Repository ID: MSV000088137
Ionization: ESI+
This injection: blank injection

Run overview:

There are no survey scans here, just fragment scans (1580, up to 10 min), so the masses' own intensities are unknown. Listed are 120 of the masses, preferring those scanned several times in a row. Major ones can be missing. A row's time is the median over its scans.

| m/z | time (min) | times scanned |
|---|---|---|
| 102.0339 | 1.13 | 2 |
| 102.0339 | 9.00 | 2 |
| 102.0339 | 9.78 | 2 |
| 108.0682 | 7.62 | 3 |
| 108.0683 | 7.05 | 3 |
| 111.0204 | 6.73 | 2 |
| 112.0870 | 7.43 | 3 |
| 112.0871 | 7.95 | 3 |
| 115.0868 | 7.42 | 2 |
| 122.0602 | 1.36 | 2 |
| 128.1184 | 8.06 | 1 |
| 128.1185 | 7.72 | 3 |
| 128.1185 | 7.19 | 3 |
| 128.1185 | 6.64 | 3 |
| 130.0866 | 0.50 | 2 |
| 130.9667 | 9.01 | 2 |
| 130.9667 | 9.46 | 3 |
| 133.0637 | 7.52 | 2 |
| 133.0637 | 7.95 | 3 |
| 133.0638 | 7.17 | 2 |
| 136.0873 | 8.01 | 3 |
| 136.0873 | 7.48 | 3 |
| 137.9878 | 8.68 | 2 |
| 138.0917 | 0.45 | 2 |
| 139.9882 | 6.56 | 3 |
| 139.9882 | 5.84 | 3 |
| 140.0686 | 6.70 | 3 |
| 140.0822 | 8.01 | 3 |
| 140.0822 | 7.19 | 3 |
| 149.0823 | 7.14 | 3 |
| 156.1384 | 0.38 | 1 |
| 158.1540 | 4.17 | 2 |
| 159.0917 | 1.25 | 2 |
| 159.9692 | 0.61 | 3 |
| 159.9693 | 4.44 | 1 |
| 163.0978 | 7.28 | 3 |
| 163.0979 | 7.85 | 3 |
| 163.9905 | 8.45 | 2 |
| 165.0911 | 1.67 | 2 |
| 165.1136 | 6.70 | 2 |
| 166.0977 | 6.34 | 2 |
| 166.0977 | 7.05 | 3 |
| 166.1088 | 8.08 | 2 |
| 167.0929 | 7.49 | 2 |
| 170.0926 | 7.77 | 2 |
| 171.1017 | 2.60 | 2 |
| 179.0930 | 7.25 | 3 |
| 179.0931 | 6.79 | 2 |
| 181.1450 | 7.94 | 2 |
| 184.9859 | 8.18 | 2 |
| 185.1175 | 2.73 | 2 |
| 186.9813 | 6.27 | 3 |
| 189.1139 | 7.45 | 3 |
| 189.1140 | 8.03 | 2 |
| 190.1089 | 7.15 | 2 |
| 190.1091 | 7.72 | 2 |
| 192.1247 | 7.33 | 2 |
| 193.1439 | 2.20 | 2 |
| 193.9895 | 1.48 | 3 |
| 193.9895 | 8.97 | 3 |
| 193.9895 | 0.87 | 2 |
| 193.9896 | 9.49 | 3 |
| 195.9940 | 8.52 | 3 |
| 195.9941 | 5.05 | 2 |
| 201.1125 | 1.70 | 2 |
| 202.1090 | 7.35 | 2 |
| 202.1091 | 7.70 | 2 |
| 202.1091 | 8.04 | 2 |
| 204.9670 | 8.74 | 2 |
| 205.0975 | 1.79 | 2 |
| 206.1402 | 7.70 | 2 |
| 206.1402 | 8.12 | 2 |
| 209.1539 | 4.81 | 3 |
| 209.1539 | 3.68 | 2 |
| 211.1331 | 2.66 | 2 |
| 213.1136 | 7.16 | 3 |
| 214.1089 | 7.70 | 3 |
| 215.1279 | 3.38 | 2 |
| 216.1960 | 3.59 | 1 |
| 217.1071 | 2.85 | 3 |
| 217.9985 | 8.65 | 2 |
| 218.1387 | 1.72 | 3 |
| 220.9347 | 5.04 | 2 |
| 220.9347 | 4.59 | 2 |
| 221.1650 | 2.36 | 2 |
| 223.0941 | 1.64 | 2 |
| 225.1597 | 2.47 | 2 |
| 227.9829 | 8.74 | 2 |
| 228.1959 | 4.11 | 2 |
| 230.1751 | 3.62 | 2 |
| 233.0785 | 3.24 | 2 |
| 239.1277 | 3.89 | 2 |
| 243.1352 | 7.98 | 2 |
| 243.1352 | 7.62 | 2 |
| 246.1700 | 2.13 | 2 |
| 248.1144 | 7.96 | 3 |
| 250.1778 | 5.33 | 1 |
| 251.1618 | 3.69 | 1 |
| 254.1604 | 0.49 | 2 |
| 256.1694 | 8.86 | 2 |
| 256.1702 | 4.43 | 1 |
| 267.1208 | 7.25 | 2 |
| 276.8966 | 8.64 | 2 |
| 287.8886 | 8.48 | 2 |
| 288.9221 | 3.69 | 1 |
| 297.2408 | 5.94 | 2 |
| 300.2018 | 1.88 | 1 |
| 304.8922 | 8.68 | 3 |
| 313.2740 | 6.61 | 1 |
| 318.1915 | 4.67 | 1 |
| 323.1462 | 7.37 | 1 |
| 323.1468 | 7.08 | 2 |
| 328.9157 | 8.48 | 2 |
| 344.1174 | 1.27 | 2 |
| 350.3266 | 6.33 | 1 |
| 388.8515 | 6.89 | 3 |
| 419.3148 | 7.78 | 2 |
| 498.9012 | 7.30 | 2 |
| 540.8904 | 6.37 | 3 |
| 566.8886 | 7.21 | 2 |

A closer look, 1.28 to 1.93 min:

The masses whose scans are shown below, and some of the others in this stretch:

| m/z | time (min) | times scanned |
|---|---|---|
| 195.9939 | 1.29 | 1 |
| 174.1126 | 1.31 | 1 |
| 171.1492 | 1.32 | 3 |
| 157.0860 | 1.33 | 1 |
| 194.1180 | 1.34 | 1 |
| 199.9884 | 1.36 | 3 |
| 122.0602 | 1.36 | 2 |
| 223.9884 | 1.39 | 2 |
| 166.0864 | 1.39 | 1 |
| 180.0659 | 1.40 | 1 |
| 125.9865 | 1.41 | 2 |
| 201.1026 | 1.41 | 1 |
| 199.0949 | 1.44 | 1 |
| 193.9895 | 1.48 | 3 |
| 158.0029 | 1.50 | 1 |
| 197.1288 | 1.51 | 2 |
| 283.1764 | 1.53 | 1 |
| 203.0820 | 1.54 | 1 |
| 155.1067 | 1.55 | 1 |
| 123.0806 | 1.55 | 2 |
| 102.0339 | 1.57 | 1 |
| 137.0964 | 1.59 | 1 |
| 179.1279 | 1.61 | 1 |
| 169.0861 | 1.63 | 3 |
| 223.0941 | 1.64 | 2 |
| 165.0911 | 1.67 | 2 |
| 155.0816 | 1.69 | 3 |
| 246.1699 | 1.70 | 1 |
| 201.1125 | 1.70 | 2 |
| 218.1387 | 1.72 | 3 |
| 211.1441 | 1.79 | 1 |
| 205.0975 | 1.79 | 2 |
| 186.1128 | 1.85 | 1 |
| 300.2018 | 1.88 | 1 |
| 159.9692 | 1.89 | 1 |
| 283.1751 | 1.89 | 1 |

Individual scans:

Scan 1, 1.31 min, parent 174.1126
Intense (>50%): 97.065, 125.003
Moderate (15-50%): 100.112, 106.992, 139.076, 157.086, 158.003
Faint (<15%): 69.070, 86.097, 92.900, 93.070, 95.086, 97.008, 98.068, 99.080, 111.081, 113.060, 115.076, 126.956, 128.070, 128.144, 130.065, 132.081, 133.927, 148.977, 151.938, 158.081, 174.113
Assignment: Ion formula C8H16NO3+; adduct and structure open. This scan alone may not settle the call.

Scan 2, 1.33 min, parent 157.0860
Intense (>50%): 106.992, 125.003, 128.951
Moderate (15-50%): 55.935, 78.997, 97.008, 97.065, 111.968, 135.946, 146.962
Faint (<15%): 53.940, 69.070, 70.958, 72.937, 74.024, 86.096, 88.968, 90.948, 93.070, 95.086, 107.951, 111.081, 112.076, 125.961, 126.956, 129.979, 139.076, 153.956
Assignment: Best ion formula, uncertain: C8H13O3+. Much of the strong signal is not assigned to this ion.

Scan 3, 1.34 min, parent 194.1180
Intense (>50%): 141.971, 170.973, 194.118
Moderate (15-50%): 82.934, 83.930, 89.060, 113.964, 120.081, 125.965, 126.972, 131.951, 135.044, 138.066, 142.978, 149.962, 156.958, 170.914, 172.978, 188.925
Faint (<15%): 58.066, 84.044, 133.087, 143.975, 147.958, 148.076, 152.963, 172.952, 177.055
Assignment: Best ion formula, uncertain: C11H16NO2+. This scan alone may not settle the call. Much of the strong signal is not assigned to this ion.

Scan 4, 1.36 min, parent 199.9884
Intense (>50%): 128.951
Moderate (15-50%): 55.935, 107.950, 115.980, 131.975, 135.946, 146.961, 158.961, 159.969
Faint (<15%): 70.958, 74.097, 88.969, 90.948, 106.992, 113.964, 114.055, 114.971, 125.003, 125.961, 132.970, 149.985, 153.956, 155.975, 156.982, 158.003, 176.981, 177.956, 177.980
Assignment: Reads as inorganic or metal-containing ion. Estimated probability 0.80.

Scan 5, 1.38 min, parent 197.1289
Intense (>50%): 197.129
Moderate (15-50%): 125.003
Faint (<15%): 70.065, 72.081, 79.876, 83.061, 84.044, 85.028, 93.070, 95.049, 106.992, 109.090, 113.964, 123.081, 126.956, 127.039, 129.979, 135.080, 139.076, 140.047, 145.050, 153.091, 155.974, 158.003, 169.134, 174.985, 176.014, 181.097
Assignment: Neutral losses: CO to 169.134. By mass alone: 169.134 C9H17N2O+, 123.081 C8H11O+, 93.070 C7H9+, 85.028 C4H5O2+, 84.044 C4H6NO+, 83.061 C4H7N2+, 72.081 C4H10N+, 70.065 C4H8N+. Commonly read as 84.044 (glutamate or glutamine fragment), 70.065 (proline immonium), though other structures fit. No formula scored well. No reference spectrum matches.

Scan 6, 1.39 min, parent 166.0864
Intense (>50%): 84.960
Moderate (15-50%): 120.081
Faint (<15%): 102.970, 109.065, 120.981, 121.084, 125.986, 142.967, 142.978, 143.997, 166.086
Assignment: Ion formula C9H12NO2+; adduct and structure open. Much of the strong signal is not assigned to this ion.

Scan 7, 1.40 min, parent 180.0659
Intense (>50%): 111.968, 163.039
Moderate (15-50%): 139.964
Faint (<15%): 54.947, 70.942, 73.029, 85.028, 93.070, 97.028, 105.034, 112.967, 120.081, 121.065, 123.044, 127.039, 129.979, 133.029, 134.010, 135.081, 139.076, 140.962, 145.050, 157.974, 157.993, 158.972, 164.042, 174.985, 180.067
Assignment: Ion formula C9H10NO3+; adduct and structure open. This scan alone may not settle the call. Much of the strong signal is not assigned to this ion.

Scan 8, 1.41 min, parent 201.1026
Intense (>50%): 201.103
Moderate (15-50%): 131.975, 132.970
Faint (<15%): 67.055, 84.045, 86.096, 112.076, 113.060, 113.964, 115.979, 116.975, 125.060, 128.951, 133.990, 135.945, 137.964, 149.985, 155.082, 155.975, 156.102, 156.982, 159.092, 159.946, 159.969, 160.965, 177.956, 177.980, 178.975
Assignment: Neutral losses: C2H2O to 159.092. By mass alone: 159.092 C10H11N2+, 67.055 C5H7+. Commonly read as 159.092 (tryptophan immonium), though other structures fit. No formula scored well. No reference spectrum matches.

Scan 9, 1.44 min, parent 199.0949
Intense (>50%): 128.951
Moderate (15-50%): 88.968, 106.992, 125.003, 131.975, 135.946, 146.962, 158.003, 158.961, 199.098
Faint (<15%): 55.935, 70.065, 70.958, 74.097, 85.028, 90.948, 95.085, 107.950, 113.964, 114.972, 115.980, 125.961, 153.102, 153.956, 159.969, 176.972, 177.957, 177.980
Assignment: By mass alone: 95.085 C7H11+, 85.028 C4H5O2+, 70.065 C4H8N+. No formula scored well. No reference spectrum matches.

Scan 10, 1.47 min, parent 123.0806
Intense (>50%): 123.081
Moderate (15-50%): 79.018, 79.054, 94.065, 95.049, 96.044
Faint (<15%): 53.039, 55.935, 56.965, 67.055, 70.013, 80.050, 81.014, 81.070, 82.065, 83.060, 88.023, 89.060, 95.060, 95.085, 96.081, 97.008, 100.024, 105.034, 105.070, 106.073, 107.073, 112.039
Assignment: Ion C8H11O+, likely [M+H]+ of C8H10O; structure open.

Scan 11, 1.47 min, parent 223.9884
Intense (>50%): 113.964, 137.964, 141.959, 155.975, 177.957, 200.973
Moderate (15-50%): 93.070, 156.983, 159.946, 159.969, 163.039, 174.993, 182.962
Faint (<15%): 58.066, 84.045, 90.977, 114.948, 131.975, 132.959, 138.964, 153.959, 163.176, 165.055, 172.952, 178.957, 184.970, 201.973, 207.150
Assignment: Reads as inorganic or metal-containing ion. Estimated probability 0.80.

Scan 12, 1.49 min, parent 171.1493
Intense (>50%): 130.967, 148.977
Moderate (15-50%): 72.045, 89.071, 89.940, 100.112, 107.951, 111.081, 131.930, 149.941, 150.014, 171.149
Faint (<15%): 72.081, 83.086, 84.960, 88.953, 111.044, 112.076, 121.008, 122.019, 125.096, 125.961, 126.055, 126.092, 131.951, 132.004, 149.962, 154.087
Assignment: Best ion formula, uncertain: C9H19N2O+. This scan alone may not settle the call. Much of the strong signal is not assigned to this ion.

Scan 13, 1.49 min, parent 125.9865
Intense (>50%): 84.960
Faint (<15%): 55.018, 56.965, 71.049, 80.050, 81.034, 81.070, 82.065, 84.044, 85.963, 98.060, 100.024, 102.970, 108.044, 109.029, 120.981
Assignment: Likely calcium adduct ion: CaC3H4NO2+. Estimated probability 0.65.

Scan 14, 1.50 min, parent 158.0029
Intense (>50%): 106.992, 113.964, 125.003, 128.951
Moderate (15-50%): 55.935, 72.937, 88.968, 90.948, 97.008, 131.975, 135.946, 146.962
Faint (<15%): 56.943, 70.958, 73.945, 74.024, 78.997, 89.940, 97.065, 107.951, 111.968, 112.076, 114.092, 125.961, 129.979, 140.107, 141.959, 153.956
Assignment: Reads as inorganic or metal-containing ion. Estimated probability 0.80.

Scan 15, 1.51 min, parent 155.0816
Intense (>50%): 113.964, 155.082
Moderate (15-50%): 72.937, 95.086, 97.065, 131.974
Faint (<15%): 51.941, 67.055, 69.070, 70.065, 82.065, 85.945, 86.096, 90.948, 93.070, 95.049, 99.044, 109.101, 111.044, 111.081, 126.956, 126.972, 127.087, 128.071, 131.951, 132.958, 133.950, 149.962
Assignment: Ion C7H11N2O2+, likely [M+H]+ of C7H10N2O2; structure open. Much of the strong signal is not assigned to this ion.

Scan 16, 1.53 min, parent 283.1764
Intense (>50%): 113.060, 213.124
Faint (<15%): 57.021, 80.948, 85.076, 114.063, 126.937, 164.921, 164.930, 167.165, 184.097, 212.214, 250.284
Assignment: Best ion formula, uncertain: C13H23N4O3+. Estimated probability 0.51.
Annotated peaks: 85.076 C4H9N2+ loss of C9H14N2O3 | 113.060 C6H9O2+ loss of C7H14N4O | 184.097 C9H14NO3+ loss of C4H9N3 | 213.124 C10H17N2O3+ loss of C3H6N2

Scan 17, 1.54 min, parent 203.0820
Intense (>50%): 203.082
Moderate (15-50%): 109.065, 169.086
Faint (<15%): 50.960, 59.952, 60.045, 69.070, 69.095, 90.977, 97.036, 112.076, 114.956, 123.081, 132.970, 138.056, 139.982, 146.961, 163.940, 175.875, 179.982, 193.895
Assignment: Best ion formula, uncertain: C11H11N2O2+.

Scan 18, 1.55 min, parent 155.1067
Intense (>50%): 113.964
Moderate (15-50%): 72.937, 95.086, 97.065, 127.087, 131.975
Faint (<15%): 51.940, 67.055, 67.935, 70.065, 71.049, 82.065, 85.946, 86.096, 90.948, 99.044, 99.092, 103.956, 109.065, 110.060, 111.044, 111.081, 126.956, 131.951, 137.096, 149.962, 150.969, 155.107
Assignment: Neutral losses: C2H4O2 to 95.086. By mass alone: 137.096 C9H13O+, 127.087 C6H11N2O+, 111.081 C7H11O+, 99.092 C5H11N2+, 95.086 C7H11+, 86.096 C5H12N+, 82.065 C5H8N+, 71.049 C4H7O+, 67.055 C5H7+. No formula scored well. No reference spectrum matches.

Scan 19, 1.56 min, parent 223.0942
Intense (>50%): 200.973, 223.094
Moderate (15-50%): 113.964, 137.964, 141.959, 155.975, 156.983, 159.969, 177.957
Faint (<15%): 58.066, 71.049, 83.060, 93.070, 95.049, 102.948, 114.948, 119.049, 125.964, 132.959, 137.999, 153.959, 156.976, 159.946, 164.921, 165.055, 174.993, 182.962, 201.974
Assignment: Ion formula C10H16NaO4+; adduct and structure open. Another ion of the same compound would help confirm this. Much of the strong signal is not assigned to this ion.

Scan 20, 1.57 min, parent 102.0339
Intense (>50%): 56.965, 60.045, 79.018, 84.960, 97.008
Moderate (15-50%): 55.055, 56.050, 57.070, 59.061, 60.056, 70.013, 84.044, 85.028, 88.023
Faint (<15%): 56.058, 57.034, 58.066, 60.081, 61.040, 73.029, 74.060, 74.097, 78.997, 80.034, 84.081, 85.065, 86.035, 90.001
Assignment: No formula scored well. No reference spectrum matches.

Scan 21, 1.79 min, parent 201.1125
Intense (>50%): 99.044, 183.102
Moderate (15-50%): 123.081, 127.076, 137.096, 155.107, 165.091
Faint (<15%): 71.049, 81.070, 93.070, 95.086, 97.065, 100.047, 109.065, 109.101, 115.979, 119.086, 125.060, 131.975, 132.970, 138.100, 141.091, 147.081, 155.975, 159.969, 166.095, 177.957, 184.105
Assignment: Ion formula C10H17O4+; adduct and structure open. Estimated probability 1.00.
Annotated peaks: 71.049 C4H7O+ loss of C6H10O3 | 81.070 C6H9+ loss of C4H8O4 | 93.070 C7H9+ loss of C3H8O4 | 95.086 C7H11+ loss of C3H6O4 | 97.065 C6H9O+ loss of C4H8O3 | 99.044 C5H7O2+ loss of C5H10O2 | 119.086 C9H11+ | 123.081 C8H11O+ loss of C2H6O3 | 125.060 C7H9O2+ loss of C3H8O2 | 127.076 C7H11O2+ loss of C3H6O2 | 137.096 C9H13O+ loss of CH2O2 + H2O | 141.091 C8H13O2+ loss of C2H4O2 | 147.081 C10H11O+ loss of 3 H2O | 155.107 C9H15O2+ loss of CH2O2 | 165.091 C10H13O2+ loss of 2 H2O | 183.102 C10H15O3+ loss of H2O

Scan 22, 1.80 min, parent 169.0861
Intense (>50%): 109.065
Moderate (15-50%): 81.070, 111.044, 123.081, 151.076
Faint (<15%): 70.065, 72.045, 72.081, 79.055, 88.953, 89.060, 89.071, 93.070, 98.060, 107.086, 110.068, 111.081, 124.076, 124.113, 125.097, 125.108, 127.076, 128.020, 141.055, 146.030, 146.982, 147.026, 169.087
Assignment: The ion is best explained as C9H13O3+.
Annotated peaks: 79.055 C6H7+ loss of C3H6O3 | 81.070 C6H9+ loss of C3H4O3 | 89.060 C4H9O2+ loss of C5H4O | 93.070 C7H9+ loss of C2H4O3 | 107.086 C8H11+ loss of CH2O3 | 109.065 C7H9O+ loss of C2H4O2 | 111.044 C6H7O2+ loss of C3H6O | 111.081 C7H11O+ loss of C2H2O2 | 123.081 C8H11O+ loss of CH2O2 | 125.097 C8H13O+ loss of CO2 | 127.076 C7H11O2+ loss of C2H2O | 141.055 C7H9O3+ loss of C2H4 | 151.076 C9H11O2+ loss of H2O | 169.087 C9H13O3+ (precursor)

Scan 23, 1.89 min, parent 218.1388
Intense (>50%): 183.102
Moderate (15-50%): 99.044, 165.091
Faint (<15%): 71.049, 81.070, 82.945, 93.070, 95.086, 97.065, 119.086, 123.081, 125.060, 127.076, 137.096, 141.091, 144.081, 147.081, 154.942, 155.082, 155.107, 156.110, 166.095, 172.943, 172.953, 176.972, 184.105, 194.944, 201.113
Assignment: Ion C10H20NO4+, likely [M+NH4]+ of C10H16O4; structure open. Estimated probability 0.99.
Annotated peaks: 99.044 C5H7O2+ loss of C5H13NO2 | 123.081 C8H11O+ | 125.060 C7H9O2+ | 127.076 C7H11O2+ loss of C3H9NO2 | 137.096 C9H13O+ | 141.091 C8H13O2+ loss of C2H7NO2 | 155.107 C9H15O2+ loss of CH5NO2 | 165.091 C10H13O2+ loss of 2 H2O + NH3 | 183.102 C10H15O3+ loss of H2O + NH3
Ranked candidates for C10H16O4 [M+NH4]+: 6,9-dioxo-decanoic acid, CC(=O)CCC(=O)CCCCC(=O)O: 18% | none of these: 82%

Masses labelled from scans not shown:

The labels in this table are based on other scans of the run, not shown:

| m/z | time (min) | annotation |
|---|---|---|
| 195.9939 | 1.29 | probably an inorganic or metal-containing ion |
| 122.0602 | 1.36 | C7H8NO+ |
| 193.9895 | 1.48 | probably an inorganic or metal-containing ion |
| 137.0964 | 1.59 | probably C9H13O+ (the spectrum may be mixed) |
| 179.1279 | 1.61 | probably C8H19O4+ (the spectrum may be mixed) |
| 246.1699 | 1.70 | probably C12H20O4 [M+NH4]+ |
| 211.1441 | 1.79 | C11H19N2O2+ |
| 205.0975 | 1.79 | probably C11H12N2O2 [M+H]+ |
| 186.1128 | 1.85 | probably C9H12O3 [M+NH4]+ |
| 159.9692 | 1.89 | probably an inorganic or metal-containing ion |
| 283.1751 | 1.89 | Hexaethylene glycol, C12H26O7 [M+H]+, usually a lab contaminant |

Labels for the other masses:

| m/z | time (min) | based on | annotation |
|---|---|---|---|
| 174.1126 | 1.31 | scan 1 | probably C8H16NO3+ |
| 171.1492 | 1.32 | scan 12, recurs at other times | tentatively C9H19N2O+ (the spectrum may be mixed) (perhaps background, or a peak's tail) |
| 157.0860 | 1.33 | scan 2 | tentatively C8H13O3+ (the spectrum may be mixed) |
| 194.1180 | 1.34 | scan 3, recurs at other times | tentatively C11H16NO2+ (the spectrum may be mixed) (perhaps background, or a peak's tail) |
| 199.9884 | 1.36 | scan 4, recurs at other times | probably an inorganic or metal-containing ion (perhaps background, or a peak's tail) |
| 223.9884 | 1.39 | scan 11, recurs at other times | probably an inorganic or metal-containing ion (perhaps background, or a peak's tail) |
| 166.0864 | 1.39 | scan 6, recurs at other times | probably C9H12NO2+ (the spectrum may be mixed) (perhaps background, or a peak's tail) |
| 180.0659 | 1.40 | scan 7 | probably C9H10NO3+ (the spectrum may be mixed) |
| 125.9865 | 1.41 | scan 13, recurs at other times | probably a calcium adduct ion (perhaps background, or a peak's tail) |
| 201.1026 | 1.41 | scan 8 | unknown |
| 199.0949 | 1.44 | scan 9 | unknown |
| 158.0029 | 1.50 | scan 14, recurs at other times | probably an inorganic or metal-containing ion (perhaps background, or a peak's tail) |
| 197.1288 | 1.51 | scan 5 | unknown |
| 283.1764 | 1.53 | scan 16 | tentatively C13H23N4O3+ |
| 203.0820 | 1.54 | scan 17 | tentatively C11H11N2O2+ |
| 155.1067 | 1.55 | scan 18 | unknown |
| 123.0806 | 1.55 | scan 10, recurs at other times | probably C8H10O [M+H]+ (perhaps background, or a peak's tail) |
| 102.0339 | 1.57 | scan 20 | unknown |
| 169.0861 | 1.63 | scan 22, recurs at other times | C9H13O3+ (perhaps background, or a peak's tail) |
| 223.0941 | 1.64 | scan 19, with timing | probably [M+Na]+ of the molecule that gives 218.1387 (C10H16O4) |
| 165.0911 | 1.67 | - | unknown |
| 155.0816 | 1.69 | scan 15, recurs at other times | probably C7H10N2O2 [M+H]+ (the spectrum may be mixed) (perhaps background, or a peak's tail) |
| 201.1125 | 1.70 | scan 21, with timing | probably [M+H]+ of the molecule that gives 218.1387 (C10H16O4) |
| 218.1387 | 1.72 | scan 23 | probably C10H16O4 [M+NH4]+ |
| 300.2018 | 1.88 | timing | probably [M+NH4]+ of the molecule that gives 283.1751 (Hexaethylene glycol), usually a lab contaminant |

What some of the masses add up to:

- At 1.72 min, 3 masses probably come from one molecule, C10H16O4: 218.1387 [M+NH4]+, 201.1125 [M+H]+ and 223.0941 [M+Na]+.
- At 1.89 min, 2 masses probably come from one molecule, Hexaethylene glycol (C12H26O7), usually a lab contaminant: 283.1751 [M+H]+ and 300.2018 [M+NH4]+.